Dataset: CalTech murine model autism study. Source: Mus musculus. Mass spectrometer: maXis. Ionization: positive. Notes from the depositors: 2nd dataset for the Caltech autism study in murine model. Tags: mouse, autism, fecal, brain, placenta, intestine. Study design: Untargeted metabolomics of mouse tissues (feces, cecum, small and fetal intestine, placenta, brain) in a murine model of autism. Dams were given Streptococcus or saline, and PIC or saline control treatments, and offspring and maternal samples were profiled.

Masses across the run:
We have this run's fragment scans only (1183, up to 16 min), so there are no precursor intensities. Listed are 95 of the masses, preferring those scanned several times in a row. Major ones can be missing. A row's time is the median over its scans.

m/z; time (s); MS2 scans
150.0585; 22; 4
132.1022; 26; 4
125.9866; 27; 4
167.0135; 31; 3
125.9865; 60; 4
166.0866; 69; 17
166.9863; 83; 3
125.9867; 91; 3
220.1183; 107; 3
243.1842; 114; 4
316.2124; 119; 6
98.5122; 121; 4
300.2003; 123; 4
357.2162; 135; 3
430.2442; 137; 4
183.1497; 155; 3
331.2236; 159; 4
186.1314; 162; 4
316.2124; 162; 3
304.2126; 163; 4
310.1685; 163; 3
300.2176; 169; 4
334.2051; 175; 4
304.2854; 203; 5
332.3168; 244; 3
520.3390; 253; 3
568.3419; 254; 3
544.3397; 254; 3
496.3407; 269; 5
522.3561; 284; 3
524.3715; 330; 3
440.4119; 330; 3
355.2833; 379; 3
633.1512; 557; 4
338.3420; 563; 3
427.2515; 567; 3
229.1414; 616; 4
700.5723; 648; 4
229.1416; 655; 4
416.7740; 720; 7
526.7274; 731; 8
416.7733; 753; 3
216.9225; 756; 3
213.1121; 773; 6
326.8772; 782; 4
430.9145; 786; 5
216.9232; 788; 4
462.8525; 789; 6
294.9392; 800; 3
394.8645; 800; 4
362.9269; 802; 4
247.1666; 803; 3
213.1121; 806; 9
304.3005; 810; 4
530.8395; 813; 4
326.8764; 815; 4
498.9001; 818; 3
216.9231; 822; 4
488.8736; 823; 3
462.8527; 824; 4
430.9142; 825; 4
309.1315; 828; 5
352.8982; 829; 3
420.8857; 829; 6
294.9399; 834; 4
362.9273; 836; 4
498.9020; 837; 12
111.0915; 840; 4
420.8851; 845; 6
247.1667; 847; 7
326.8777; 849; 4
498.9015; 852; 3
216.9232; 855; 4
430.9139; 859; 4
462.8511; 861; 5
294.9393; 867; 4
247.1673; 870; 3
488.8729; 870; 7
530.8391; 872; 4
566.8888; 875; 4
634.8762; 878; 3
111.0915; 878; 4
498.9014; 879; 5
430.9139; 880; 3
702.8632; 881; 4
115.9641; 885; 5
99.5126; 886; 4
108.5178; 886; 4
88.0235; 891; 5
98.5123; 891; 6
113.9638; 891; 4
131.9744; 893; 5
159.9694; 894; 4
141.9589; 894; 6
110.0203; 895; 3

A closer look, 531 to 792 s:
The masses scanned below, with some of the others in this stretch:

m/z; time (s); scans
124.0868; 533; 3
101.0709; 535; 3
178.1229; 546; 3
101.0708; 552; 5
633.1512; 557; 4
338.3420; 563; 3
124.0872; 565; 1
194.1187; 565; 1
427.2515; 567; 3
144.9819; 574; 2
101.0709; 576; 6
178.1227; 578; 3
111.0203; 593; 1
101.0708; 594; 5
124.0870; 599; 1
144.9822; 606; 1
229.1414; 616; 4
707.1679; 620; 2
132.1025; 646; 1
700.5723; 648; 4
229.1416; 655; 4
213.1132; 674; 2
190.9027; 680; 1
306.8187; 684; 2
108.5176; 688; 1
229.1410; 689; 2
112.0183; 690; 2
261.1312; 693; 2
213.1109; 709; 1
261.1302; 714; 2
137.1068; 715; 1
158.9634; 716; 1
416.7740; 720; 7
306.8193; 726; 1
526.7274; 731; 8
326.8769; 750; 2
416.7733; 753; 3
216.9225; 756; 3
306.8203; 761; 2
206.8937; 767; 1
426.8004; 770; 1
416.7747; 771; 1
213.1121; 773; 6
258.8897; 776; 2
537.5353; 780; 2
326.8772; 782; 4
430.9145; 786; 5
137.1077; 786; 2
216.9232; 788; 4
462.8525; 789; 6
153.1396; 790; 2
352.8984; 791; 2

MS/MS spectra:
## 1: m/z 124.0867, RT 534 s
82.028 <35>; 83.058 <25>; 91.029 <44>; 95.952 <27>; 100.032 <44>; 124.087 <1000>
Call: Ion formula probably C6H10N3+.

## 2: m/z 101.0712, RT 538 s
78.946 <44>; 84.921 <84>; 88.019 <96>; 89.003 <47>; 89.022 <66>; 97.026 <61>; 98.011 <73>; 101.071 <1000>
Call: Ion formula probably C4H9N2O+.

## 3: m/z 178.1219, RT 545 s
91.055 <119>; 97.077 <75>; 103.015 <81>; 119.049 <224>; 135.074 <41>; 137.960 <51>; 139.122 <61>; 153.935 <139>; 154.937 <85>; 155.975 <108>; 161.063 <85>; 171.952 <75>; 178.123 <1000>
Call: Ion formula probably C11H16NO+.

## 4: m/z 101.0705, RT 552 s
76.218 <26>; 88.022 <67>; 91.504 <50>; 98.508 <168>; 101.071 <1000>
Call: Ion formula probably C4H9N2O+. A better scan would help confirm this.

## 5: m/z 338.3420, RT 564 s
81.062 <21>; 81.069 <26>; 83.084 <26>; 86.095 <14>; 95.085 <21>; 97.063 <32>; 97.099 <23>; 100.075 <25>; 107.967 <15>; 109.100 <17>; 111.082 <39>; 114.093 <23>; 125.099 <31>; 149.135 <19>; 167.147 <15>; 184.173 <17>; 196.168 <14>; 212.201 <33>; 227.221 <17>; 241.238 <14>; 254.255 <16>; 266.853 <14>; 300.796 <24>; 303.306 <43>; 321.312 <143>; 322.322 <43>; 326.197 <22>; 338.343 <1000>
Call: Likely the lipid FA 22:1 amide (C22H43NO, [M+H]+).
Peaks: 81.069 C6H9+; 83.084 C6H11+; 86.095 C5H12N+; 95.085 C7H11+; 100.075 C5H10NO+; 109.100 C8H13+; 196.168 C12H22NO+; 212.201 C13H26NO+; 303.306 C22H39+; 321.312 C22H41O+; 338.343 C22H44NO+ precursor

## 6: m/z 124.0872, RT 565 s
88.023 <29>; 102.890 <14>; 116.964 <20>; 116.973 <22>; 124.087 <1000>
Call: Ion formula probably C6H10N3+.

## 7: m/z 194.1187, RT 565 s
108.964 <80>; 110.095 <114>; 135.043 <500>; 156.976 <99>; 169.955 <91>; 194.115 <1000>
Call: Formula candidates: C11H16NO2+, score 0.14. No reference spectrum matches.

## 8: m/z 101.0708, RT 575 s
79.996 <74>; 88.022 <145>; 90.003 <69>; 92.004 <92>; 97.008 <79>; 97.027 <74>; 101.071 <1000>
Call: Ion formula probably C4H9N2O+.

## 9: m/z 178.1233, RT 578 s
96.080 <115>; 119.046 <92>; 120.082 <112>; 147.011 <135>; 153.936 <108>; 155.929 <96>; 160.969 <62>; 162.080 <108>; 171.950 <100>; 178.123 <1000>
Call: Ion formula probably C11H16NO+. A better scan would help confirm this.

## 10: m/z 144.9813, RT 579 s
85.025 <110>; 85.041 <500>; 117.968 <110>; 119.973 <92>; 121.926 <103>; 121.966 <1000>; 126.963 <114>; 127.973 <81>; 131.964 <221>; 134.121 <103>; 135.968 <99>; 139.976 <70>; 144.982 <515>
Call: Ion formula probably C2H7ClO3P+. A better scan would help confirm this. Much of the strong signal is not assigned to this ion.

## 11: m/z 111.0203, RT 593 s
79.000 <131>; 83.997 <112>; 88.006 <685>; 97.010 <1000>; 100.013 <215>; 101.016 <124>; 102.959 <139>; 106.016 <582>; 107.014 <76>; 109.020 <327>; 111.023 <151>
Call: Ion formula probably C2H8O3P+. A better scan would help confirm this. Much of the strong signal is not assigned to this ion.

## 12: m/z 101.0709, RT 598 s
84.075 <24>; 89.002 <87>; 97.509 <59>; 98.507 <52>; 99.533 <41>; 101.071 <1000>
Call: Ion formula probably C4H9N2O+. A better scan would help confirm this.

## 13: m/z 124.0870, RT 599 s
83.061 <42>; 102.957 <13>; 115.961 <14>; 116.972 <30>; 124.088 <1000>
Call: Ion formula probably C6H10N3+. A better scan would help confirm this.

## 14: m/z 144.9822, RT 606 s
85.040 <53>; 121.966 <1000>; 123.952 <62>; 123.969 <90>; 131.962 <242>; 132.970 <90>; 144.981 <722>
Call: Reads as inorganic or metal-containing ion.

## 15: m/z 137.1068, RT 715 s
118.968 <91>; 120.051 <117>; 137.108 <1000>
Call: Ion formula probably C8H13N2+. A better scan would help confirm this.

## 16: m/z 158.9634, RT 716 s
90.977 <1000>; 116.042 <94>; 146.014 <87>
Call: Reads as salt cluster ion. A better scan would help confirm this.

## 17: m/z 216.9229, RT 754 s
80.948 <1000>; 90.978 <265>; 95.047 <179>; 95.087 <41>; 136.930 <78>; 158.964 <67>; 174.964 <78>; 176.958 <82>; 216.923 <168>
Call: Likely salt cluster ion: C2H2O4ClNa4+.

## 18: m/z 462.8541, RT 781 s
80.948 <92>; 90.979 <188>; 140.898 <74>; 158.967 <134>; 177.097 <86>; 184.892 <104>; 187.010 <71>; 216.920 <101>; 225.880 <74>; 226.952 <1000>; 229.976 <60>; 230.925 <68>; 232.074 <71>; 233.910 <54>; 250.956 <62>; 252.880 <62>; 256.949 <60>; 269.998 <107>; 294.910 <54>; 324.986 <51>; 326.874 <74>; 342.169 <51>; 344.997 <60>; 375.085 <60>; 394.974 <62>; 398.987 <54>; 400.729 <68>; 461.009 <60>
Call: Reads as inorganic or metal-containing ion. A better scan would help confirm this.

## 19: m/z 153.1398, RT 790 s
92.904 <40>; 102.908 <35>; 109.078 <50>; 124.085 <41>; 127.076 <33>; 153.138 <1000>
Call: Ion formula probably C9H17N2+. A better scan would help confirm this.

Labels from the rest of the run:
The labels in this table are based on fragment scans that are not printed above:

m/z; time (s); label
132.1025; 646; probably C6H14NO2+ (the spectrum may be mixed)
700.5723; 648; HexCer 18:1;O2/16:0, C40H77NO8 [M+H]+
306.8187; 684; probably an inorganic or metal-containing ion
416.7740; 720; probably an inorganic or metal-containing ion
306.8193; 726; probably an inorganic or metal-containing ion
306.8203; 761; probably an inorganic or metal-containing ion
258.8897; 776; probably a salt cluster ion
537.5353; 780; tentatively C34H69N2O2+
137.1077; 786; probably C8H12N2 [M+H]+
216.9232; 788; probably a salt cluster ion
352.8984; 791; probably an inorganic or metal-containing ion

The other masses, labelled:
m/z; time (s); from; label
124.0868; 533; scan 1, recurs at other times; tentatively C6H10N3+ (perhaps background, or a peak's tail)
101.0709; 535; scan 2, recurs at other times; tentatively C4H9N2O+ (perhaps background, or a peak's tail)
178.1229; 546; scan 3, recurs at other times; tentatively C11H16NO+ (perhaps background, or a peak's tail)
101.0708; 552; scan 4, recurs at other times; tentatively C4H9N2O+ (perhaps background, or a peak's tail)
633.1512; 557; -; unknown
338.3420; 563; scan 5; likely FA 22:1 amide, C22H43NO [M+H]+, usually a lab contaminant
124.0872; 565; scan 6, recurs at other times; tentatively C6H10N3+ (perhaps background, or a peak's tail)
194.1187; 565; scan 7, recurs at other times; unknown (perhaps background, or a peak's tail)
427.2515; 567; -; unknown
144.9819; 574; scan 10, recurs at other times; tentatively C2H7ClO3P+ (the spectrum may be mixed) (perhaps background, or a peak's tail)
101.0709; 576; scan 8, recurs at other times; tentatively C4H9N2O+ (perhaps background, or a peak's tail)
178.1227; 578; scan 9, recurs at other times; tentatively C11H16NO+ (perhaps background, or a peak's tail)
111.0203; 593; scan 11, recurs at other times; tentatively C2H8O3P+ (the spectrum may be mixed) (perhaps background, or a peak's tail)
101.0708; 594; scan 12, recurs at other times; tentatively C4H9N2O+ (perhaps background, or a peak's tail)
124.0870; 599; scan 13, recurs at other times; tentatively C6H10N3+ (perhaps background, or a peak's tail)
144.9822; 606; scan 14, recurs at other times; probably an inorganic or metal-containing ion (perhaps background, or a peak's tail)
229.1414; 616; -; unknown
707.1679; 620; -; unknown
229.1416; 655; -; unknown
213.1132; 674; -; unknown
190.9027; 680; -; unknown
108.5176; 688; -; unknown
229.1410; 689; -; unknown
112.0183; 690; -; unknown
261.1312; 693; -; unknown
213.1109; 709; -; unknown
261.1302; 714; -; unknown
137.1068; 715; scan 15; tentatively C8H13N2+
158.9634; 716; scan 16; probably a salt cluster ion
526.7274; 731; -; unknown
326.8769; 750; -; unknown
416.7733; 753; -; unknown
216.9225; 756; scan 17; probably a salt cluster ion
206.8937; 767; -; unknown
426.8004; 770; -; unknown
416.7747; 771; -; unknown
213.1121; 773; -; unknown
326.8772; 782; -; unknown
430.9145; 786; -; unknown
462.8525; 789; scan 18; probably an inorganic or metal-containing ion
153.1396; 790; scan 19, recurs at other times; tentatively C9H17N2+ (perhaps background, or a peak's tail)